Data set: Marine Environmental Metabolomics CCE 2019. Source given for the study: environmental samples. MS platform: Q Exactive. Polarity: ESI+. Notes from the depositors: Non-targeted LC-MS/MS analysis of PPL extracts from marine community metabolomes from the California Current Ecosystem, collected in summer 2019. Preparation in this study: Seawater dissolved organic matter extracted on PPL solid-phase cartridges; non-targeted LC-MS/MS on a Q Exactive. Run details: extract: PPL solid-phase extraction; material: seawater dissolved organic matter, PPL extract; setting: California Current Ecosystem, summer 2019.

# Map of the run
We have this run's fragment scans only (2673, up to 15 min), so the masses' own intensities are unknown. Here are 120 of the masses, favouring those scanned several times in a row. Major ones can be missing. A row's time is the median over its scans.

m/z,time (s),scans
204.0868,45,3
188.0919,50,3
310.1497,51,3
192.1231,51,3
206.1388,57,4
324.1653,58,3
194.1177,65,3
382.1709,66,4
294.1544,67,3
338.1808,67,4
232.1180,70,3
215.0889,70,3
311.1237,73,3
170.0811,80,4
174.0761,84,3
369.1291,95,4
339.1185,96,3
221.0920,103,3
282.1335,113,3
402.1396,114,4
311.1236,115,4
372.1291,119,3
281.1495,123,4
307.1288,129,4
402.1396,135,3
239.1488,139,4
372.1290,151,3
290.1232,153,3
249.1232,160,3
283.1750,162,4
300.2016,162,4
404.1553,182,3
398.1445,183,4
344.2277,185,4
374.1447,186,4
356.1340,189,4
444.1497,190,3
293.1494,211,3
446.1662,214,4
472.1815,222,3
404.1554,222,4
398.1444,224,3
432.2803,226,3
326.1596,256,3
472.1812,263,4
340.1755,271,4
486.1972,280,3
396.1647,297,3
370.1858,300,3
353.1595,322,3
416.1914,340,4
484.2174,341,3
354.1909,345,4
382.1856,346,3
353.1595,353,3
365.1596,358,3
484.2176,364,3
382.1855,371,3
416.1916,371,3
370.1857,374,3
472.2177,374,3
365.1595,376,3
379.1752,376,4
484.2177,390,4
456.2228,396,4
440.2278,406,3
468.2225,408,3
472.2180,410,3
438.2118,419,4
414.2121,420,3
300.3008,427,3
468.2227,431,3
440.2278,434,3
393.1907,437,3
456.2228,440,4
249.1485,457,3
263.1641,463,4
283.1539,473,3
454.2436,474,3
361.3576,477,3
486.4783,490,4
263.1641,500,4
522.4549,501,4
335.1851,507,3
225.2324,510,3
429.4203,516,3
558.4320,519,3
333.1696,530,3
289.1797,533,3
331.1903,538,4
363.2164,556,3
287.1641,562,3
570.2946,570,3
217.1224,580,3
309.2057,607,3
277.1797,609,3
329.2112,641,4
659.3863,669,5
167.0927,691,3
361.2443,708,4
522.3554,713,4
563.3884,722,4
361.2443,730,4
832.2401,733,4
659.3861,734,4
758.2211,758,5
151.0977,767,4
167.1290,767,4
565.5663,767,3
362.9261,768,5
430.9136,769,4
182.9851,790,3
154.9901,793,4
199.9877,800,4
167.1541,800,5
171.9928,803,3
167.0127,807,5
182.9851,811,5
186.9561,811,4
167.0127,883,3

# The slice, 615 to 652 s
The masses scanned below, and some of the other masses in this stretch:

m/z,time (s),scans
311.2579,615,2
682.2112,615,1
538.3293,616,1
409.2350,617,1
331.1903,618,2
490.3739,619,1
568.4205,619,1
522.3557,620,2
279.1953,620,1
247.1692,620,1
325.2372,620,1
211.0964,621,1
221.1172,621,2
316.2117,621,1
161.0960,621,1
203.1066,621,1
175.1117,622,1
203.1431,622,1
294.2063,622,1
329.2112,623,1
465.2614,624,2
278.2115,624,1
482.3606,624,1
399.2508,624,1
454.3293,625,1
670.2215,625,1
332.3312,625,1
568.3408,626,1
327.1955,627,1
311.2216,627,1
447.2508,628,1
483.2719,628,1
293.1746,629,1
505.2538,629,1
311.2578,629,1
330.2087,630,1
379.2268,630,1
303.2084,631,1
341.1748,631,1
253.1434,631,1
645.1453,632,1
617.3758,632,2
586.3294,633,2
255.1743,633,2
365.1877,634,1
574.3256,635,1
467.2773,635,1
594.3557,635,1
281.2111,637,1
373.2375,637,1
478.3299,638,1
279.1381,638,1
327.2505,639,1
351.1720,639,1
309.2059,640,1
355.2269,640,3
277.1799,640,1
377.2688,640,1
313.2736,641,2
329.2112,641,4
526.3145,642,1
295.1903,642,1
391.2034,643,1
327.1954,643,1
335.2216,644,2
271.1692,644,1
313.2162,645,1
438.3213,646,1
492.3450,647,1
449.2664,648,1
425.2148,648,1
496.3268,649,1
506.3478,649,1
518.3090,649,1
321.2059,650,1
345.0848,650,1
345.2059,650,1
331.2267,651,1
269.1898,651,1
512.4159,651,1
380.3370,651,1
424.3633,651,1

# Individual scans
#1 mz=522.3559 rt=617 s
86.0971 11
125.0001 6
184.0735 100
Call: Composition C26H53NO7P+; not identified further. Confidence 1.00. Likely class: Glycerophospholipids.
Assigned peaks:
  184.0735: C5H15NO4P+
  125.0001: C2H6O4P+
  86.0971: C5H12N+

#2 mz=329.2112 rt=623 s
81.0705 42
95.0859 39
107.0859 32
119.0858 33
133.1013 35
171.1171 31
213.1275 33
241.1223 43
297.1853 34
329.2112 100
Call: Composition C21H29O3+; not identified further. Confidence 1.00.
Assigned peaks:
  329.2112: C21H29O3+ precursor
  297.1853: C20H25O2+
  241.1223: C16H17O2+
  213.1275: C15H17O+
  171.1171: C13H15+
  119.0858: C9H11+
  107.0859: C8H11+
  95.0859: C7H11+
  81.0705: C6H9+

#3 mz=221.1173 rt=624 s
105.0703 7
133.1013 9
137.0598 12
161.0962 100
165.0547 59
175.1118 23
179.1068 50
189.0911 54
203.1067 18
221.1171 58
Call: Composition C13H17O3+; not identified further. Confidence 1.00.
Assigned peaks:
  221.1171: C13H17O3+ precursor
  203.1067: C13H15O2+
  189.0911: C12H13O2+
  179.1068: C11H15O2+
  175.1118: C12H15O+
  165.0547: C9H9O3+
  161.0962: C11H13O+
  137.0598: C8H9O2+
  105.0703: C8H9+

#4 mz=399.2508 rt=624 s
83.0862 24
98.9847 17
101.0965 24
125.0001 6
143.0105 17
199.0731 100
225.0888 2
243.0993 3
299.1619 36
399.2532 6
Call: [M+H]+ of Tri(butoxyethyl)phosphate (C18H39O7P); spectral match. CCCCOCCOP(=O)(OCCOCCCC)OCCOCCCC. (Organic acids and derivatives / Organic phosphoric acids and derivatives).
Assigned peaks:
  399.2532: C18H40O7P+ precursor
  299.1619: C12H28O6P+ from *OP(=O)(OCCOCCCC)OCCOCCCC
  243.0993: C8H20O6P+
  225.0888: C8H18O5P+
  199.0731: C6H16O5P+
  143.0105: C2H8O5P+
  125.0001: C2H6O4P+
  101.0965: C6H13O+ from *CCOCCCC
  98.9847: H4O4P+
  83.0862: C6H11+

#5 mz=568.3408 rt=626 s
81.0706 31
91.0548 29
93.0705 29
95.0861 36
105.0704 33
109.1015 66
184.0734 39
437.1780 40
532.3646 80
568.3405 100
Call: Lipid: LPC 22:6 (C30H50NO7P, [M+H]+).
Assigned peaks:
  568.3405: C30H51NO7P+ precursor
  184.0734: C5H15NO4P+
  109.1015: C8H13+
  105.0704: C8H9+
  95.0861: C7H11+
  93.0705: C7H9+
  91.0548: C7H7+
  81.0706: C6H9+

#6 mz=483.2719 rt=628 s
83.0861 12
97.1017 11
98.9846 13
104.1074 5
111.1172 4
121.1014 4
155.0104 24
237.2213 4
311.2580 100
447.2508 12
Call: C22H44O9P+; most likely C22H43O9P as [M+H]+. No structure assigned. Confidence 0.99. Likely class: Glycerophospholipids.
Assigned peaks:
  447.2508: C22H40O7P+
  311.2580: C19H35O3+
  237.2213: C16H29O+
  155.0104: C3H8O5P+
  98.9846: H4O4P+
  97.1017: C7H13+
  83.0861: C6H11+

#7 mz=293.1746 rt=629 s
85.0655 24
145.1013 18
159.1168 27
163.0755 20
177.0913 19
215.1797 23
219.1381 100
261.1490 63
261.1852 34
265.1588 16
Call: Composition C17H25O4+; not identified further. Confidence 1.00.
Assigned peaks:
  261.1490: C16H21O3+
  219.1381: C14H19O2+
  215.1797: C16H23+
  177.0913: C11H13O2+
  163.0755: C10H11O2+
  159.1168: C12H15+
  85.0655: C5H9O+

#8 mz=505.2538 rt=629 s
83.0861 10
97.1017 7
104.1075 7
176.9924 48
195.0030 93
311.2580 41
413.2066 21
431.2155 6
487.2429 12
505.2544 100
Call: Comes out with scan 6, and the two masses fit one molecule, C22H43O9P, as [M+H]+ there and [M+Na]+ here. [M+Na]+ of LPG 16:1, C22H43O9P. Confidence 0.97.
Assigned peaks:
  505.2544: C22H43NaO9P+ precursor
  413.2066: C19H35NaO6P+
  311.2580: C19H35O3+
  195.0030: C3H9NaO6P+
  176.9924: C3H7NaO5P+
  97.1017: C7H13+
  83.0861: C6H11+

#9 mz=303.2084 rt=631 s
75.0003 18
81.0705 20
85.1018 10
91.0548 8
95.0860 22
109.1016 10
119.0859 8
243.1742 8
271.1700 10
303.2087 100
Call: Best ion formula, uncertain: C18H32KO+. This ion alone may not settle the call. Confidence 0.67.
Assigned peaks:
  303.2087: C18H32KO+ precursor
  119.0859: C9H11+
  109.1016: C8H13+
  95.0860: C7H11+
  91.0548: C7H7+
  85.1018: C6H13+
  81.0705: C6H9+

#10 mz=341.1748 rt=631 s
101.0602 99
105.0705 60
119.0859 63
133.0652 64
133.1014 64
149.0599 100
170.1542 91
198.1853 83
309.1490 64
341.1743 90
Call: Best ion formula, uncertain: C21H25O4+. Confidence 0.85.
Assigned peaks:
  341.1743: C21H25O4+ precursor
  309.1490: C20H21O3+
  149.0599: C9H9O2+
  133.0652: C9H9O+
  119.0859: C9H11+
  105.0705: C8H9+
  101.0602: C5H9O2+

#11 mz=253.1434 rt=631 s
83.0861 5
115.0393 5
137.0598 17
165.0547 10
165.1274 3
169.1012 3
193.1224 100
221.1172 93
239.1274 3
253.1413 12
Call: C14H21O4+; most likely C14H20O4 as [M+H]+. No structure assigned. Confidence 0.98.
Assigned peaks:
  253.1413: C14H21O4+ precursor
  221.1172: C13H17O3+
  193.1224: C12H17O2+
  165.0547: C9H9O3+
  137.0598: C8H9O2+
  115.0393: C5H7O3+
  83.0861: C6H11+
Structure candidates for C14H20O4 [M+H]+, most likely first:
  COC(=O)CCC(=O)C1=C(C)C(=O)CCC1(C)C (in silico), p=0.09
  COC(=O)C1(C)CC2C(=O)CC1(C)C(=O)C2(C)C, p=0.07
  other, p=0.84

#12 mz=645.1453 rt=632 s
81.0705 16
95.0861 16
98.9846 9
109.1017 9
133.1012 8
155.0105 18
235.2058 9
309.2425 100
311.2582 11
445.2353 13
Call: Small ions: 109.1017 C8H13+, 95.0861 C7H11+, 81.0705 C6H9+.

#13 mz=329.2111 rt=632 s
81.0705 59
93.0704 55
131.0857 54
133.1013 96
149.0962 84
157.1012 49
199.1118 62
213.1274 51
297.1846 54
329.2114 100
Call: Level 3: related to the [M+H]+ ion of 9-hydroxy-1,4a-dimethyl-7-propan-2-yl-2,3,4,9,10,10a-hexahydrophenanthrene-1-carboxylic acid, CC(C)c1ccc2c(c1)C(O)CC1C(C)(C(=O)O)CCCC21C, with +C (+12.0000 Da). Formula C21H28O3, [M+H]+. The formula is firmer than the structure.
Assigned peaks:
  329.2114: C21H29O3+ precursor
  213.1274: C15H17O+
  199.1118: C14H15O+
  157.1012: C12H13+
  149.0962: C10H13O+
  131.0857: C10H11+
  93.0704: C7H9+
  81.0705: C6H9+

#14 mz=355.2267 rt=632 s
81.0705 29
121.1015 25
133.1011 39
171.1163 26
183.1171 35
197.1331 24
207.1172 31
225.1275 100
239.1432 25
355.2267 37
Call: Composition C23H31O3+; not identified further. Confidence 1.00.
Assigned peaks:
  355.2267: C23H31O3+ precursor
  239.1432: C17H19O+
  225.1275: C16H17O+
  207.1172: C16H15+
  197.1331: C15H17+
  183.1171: C14H15+
  121.1015: C9H13+
  81.0705: C6H9+

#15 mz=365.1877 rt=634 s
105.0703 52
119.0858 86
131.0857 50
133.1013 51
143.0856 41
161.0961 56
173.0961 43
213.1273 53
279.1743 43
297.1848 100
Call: Formula candidates: C20H30O4P+ 0.80; C21H30ClO3+ 0.17. Top candidate: [M+H]+ of C20H29O4P. Under C20H30O4P+: assigned product ions: 279.1743 C20H23O+, 213.1273 C15H17O+, 173.0961 C12H13O+, 161.0961 C11H13O+, 143.0856 C11H11+, 131.0857 C10H11+, 119.0858 C9H11+, 105.0703 C8H9+.

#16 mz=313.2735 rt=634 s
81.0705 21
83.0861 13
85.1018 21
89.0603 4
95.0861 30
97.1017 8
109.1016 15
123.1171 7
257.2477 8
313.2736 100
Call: Composition C19H37O3+; not identified further. Confidence 1.00.
Assigned peaks:
  313.2736: C19H37O3+ precursor
  257.2477: C16H33O2+
  123.1171: C9H15+
  109.1016: C8H13+
  97.1017: C7H13+
  95.0861: C7H11+
  85.1018: C6H13+
  83.0861: C6H11+
  81.0705: C6H9+

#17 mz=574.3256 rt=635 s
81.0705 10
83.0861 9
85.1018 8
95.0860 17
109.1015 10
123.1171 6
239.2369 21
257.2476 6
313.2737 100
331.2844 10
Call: Tentatively the lipid SQMG 16:0 (C25H48O11S, [M+NH4]+). Confidence 0.59.
Assigned peaks:
  331.2844: C19H39O4+
  313.2737: C19H37O3+
  257.2476: C16H33O2+
  239.2369: C16H31O+
  123.1171: C9H15+
  109.1015: C8H13+
  95.0860: C7H11+
  85.1018: C6H13+
  83.0861: C6H11+
  81.0705: C6H9+

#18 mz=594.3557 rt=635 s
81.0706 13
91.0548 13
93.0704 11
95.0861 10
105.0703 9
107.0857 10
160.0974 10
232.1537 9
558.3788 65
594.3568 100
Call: Small ions: 160.0974 C7H14NO3+, 107.0857 C8H11+, 105.0703 C8H9+, 95.0861 C7H11+, 93.0704 C7H9+, 91.0548 C7H7+, 81.0706 C6H9+. Commonly read as 91.0548 (benzyl or tropylium), though other structures fit.

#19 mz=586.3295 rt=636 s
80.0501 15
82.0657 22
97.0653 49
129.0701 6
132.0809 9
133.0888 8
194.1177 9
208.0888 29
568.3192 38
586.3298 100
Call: C33H41FN7O2+ fits the precursor's mass; [M+H]+ of C33H40FN7O2. Structure not assigned.
Assigned peaks:
  586.3298: C33H41FN7O2+ precursor
  568.3192: C33H39FN7O+
  208.0888: C10H11FN3O+
  194.1177: C11H16NO2+
  132.0809: C9H10N+
  129.0701: C10H9+
  97.0653: C6H9O+
  82.0657: C5H8N+

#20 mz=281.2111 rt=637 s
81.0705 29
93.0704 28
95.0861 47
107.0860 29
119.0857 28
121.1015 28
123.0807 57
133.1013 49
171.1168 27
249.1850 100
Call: Tentatively the lipid FA 16:3;O methyl ester (C17H28O3, [M+H]+). Confidence 0.68.
Assigned peaks:
  249.1850: C16H25O2+
  123.0807: C8H11O+
  121.1015: C9H13+
  119.0857: C9H11+
  107.0860: C8H11+
  95.0861: C7H11+
  93.0704: C7H9+
  81.0705: C6H9+

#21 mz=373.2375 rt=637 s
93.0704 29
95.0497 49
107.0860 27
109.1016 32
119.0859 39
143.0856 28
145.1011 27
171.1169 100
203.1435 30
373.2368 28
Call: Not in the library, but it fragments like 9-hydroxy-1,4a-dimethyl-7-propan-2-yl-2,3,4,9,10,10a-hexahydrophenanthrene-1-carboxylic acid (CC(C)c1ccc2c(c1)C(O)CC1C(C)(C(=O)O)CCCC21C) offset by +56.0262 = +C3H4O. So [M+H]+ of C23H32O4. The formula is firmer than the structure.
Assigned peaks:
  373.2368: C23H33O4+ precursor
  203.1435: C14H19O+
  171.1169: C13H15+
  143.0856: C11H11+
  119.0859: C9H11+
  109.1016: C8H13+
  107.0860: C8H11+
  95.0497: C6H7O+
  93.0704: C7H9+

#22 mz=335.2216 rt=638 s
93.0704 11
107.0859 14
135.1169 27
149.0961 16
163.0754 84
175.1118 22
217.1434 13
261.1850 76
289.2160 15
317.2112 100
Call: Composition C20H31O4+; not identified further. Confidence 1.00.
Assigned peaks:
  317.2112: C20H29O3+
  261.1850: C17H25O2+
  217.1434: C11H21O4+
  175.1118: C12H15O+
  163.0754: C10H11O2+
  149.0961: C10H13O+
  135.1169: C10H15+
  107.0859: C8H11+
  93.0704: C7H9+

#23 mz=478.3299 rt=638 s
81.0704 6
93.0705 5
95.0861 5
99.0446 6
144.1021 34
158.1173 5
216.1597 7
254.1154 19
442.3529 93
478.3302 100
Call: Small ions: 144.1021 C7H14NO2+, 99.0446 C5H7O2+, 95.0861 C7H11+, 93.0705 C7H9+, 81.0704 C6H9+.

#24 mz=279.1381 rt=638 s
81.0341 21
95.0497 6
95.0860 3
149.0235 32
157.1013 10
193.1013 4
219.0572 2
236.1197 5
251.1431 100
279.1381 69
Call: Best ion formula, uncertain: C19H19O2+. Confidence 0.75.
Assigned peaks:
  279.1381: C19H19O2+ precursor
  251.1431: C18H19O+
  157.1013: C12H13+
  95.0497: C6H7O+
  81.0341: C5H5O+

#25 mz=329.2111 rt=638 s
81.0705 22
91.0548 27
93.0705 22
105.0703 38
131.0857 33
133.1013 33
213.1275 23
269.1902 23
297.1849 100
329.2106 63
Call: Composition C21H29O3+; not identified further. Confidence 1.00.
Assigned peaks:
  329.2106: C21H29O3+ precursor
  297.1849: C20H25O2+
  269.1902: C19H25O+
  213.1275: C15H17O+
  131.0857: C10H11+
  105.0703: C8H9+
  93.0705: C7H9+
  91.0548: C7H7+
  81.0705: C6H9+

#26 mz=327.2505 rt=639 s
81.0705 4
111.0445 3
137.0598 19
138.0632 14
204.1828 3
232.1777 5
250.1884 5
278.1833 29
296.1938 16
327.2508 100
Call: Composition C17H36NaO4+; not identified further. This ion alone may not settle the call.

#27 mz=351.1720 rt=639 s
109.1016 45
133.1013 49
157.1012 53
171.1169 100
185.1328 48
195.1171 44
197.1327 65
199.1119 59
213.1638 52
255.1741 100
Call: Small ions: 171.1169 C13H15+, 157.1012 C12H13+, 109.1016 C8H13+.

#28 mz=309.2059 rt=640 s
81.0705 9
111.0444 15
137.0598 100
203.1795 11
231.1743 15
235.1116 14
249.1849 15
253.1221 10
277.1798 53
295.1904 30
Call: C18H29O4+; most likely C18H28O4 as [M+H]+. No structure assigned. Confidence 0.80.
Assigned peaks:
  295.1904: C17H27O4+
  277.1798: C17H25O3+
  249.1849: C16H25O2+
  231.1743: C16H23O+
  203.1795: C15H23+
  137.0598: C8H9O2+
  111.0444: C6H7O2+
  81.0705: C6H9+

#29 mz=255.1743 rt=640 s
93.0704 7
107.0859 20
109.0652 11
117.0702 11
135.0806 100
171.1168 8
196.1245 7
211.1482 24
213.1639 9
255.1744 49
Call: Composition C18H23O+; not identified further. Confidence 0.99.
Assigned peaks:
  255.1744: C18H23O+ precursor
  213.1639: C16H21+
  211.1482: C16H19+
  171.1168: C13H15+
  135.0806: C9H11O+
  117.0702: C9H9+
  109.0652: C7H9O+
  107.0859: C8H11+
  93.0704: C7H9+

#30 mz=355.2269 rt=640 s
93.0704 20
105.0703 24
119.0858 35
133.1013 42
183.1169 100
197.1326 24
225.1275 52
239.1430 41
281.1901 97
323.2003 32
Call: Appears at about the same time as scan 21, and the two masses fit one molecule, C23H32O4, as [M+H]+ there and [M+H-H2O]+ here. That would make the ion C23H31O3+.
Assigned peaks:
  281.1901: C20H25O+
  239.1430: C17H19O+
  225.1275: C16H17O+
  197.1326: C15H17+
  183.1169: C14H15+
  119.0858: C9H11+
  105.0703: C8H9+
  93.0704: C7H9+

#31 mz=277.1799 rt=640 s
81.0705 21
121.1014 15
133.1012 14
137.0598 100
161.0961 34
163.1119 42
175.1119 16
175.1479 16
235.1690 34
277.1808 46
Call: Composition C17H25O3+; not identified further. Confidence 1.00.
Assigned peaks:
  277.1808: C17H25O3+ precursor
  235.1690: C15H23O2+
  175.1479: C13H19+
  175.1119: C12H15O+
  163.1119: C11H15O+
  161.0961: C11H13O+
  137.0598: C8H9O2+
  121.1014: C9H13+
  81.0705: C6H9+

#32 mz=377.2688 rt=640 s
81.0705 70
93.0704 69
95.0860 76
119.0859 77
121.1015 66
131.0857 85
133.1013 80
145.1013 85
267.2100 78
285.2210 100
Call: Composition C23H37O4+; not identified further. Confidence 1.00.
Assigned peaks:
  131.0857: C10H11+
  121.1015: C9H13+
  119.0859: C9H11+
  95.0860: C7H11+
  93.0704: C7H9+
  81.0705: C6H9+

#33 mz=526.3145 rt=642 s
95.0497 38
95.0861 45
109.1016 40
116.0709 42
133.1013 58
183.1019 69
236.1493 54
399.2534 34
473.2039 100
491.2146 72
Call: Small ions: 116.0709 C5H10NO2+, 109.1016 C8H13+, 95.0861 C7H11+, 95.0497 C6H7O+.

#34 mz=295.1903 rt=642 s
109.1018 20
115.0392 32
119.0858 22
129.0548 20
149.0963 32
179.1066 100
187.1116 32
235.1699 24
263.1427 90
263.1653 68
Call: Composition C17H27O4+; not identified further. Confidence 1.00.
Assigned peaks:
  263.1653: C16H23O3+
  235.1699: C15H23O2+
  179.1066: C11H15O2+
  149.0963: C10H13O+
  129.0548: C6H9O3+
  119.0858: C9H11+
  115.0392: C5H7O3+
  109.1018: C8H13+

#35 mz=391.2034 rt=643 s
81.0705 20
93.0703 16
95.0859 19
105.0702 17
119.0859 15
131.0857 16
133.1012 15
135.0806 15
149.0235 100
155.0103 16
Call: Composition C22H32O4P+; not identified further. Confidence 0.94. Likely class: Organic phosphoric acids and derivatives. A better scan would help confirm this.
Assigned peaks:
  135.0806: C9H11O+
  131.0857: C10H11+
  119.0859: C9H11+
  105.0702: C8H9+
  95.0859: C7H11+
  93.0703: C7H9+
  81.0705: C6H9+

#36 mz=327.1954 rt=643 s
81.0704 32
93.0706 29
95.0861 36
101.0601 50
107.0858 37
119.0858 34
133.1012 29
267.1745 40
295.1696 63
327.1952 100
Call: Best ion formula, uncertain: C21H27O3+. Confidence 0.88.
Assigned peaks:
  327.1952: C21H27O3+ precursor
  295.1696: C20H23O2+
  267.1745: C19H23O+
  119.0858: C9H11+
  107.0858: C8H11+
  101.0601: C5H9O2+
  95.0861: C7H11+
  93.0706: C7H9+
  81.0704: C6H9+

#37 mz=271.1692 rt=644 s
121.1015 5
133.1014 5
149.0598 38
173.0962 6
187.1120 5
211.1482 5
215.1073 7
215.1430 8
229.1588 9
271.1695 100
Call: Composition C18H23O2+; not identified further. Confidence 1.00.
Assigned peaks:
  271.1695: C18H23O2+ precursor
  229.1588: C16H21O+
  215.1430: C15H19O+
  215.1073: C14H15O2+
  211.1482: C16H19+
  187.1120: C13H15O+
  173.0962: C12H13O+
  149.0598: C9H9O2+
  121.1015: C9H13+

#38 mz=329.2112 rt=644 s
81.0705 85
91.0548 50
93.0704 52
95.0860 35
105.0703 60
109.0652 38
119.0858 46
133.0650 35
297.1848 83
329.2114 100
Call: Composition C21H29O3+; not identified further. Confidence 1.00.
Assigned peaks:
  329.2114: C21H29O3+ precursor
  297.1848: C20H25O2+
  133.0650: C9H9O+
  119.0858: C9H11+
  109.0652: C7H9O+
  105.0703: C8H9+
  95.0860: C7H11+
  93.0704: C7H9+
  91.0548: C7H7+
  81.0705: C6H9+

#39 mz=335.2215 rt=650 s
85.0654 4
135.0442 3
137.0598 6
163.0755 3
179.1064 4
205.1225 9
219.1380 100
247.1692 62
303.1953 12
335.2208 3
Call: C20H31O4+; most likely C20H30O4 as [M+H]+. No structure assigned. Confidence 0.83.
Assigned peaks:
  335.2208: C20H31O4+ precursor
  247.1692: C16H23O2+
  219.1380: C14H19O2+
  205.1225: C13H17O2+
  179.1064: C11H15O2+
  137.0598: C8H9O2+
  85.0654: C5H9O+

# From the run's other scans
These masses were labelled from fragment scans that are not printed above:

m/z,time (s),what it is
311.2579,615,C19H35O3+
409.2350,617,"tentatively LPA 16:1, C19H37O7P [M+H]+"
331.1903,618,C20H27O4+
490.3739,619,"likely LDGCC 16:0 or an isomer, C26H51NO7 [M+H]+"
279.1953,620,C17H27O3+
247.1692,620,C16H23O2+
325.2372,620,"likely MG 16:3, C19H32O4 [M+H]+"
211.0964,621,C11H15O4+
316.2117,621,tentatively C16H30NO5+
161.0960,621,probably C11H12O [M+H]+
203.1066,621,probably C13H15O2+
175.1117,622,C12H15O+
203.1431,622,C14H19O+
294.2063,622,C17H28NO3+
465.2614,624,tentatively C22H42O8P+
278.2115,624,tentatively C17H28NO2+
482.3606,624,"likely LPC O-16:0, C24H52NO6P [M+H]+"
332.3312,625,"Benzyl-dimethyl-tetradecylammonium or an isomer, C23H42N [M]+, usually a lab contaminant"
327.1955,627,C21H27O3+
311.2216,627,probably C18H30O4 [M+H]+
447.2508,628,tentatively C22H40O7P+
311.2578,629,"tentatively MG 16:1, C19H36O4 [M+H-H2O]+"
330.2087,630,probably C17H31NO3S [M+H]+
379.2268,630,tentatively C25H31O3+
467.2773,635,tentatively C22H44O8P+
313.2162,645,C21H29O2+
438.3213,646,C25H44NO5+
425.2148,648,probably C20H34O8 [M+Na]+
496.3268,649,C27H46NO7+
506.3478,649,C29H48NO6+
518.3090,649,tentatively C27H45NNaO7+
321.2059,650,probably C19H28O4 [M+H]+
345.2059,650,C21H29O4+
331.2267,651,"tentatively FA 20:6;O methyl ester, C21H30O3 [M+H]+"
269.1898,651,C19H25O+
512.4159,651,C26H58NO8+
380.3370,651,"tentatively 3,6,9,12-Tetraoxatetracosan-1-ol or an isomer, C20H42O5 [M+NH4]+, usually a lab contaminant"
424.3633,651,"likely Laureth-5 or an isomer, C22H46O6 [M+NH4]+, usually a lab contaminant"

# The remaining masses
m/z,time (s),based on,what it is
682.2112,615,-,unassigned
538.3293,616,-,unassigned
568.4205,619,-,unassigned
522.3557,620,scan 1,C26H53NO7P+
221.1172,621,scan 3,C13H17O3+
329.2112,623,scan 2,C21H29O3+
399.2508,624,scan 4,"putatively Tri(butoxyethyl)phosphate, C18H39O7P [M+H]+, usually a lab contaminant"
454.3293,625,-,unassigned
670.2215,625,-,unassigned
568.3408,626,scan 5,"LPC 22:6, C30H50NO7P [M+H]+"
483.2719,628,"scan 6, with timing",probably [M+H]+ of the molecule that gives 505.2538 (LPG 16:1)
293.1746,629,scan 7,C17H25O4+
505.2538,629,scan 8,"LPG 16:1, C22H43O9P [M+Na]+"
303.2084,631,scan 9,tentatively C18H32KO+
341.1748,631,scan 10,tentatively C21H25O4+
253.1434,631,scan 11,probably C14H20O4 [M+H]+
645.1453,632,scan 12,unassigned
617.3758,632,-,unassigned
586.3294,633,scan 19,probably C33H40FN7O2 [M+H]+
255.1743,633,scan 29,C18H23O+
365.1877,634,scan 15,unassigned
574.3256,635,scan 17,"tentatively SQMG 16:0, C25H48O11S [M+NH4]+"
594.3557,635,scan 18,unassigned
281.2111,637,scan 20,"tentatively FA 16:3;O methyl ester, C17H28O3 [M+H]+"
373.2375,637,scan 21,probably C23H32O4 [M+H]+
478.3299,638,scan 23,unassigned
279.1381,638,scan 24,tentatively C19H19O2+
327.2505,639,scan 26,probably C17H36NaO4+
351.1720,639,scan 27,unassigned
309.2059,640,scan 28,probably C18H28O4 [M+H]+
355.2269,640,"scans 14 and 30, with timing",probably [M+H-H2O]+ of the molecule that gives 373.2375 (C23H32O4)
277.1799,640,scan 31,C17H25O3+
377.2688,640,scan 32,C23H37O4+
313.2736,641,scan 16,C19H37O3+
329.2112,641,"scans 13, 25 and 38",probably C21H28O3 [M+H]+
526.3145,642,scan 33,unassigned
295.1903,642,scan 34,C17H27O4+
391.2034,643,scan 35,probably C22H32O4P+
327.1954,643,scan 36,tentatively C21H27O3+
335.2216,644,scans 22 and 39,probably C20H30O4 [M+H]+
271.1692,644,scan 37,C18H23O2+
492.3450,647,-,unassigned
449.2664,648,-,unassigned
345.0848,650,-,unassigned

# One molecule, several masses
- At 629 s, 2 masses probably come from one molecule, LPG 16:1 (C22H43O9P): 505.2538 [M+Na]+ and 483.2719 [M+H]+.
- At 637 s, 2 masses probably come from one molecule, C23H32O4: 373.2375 [M+H]+ and 355.2269 [M+H-H2O]+.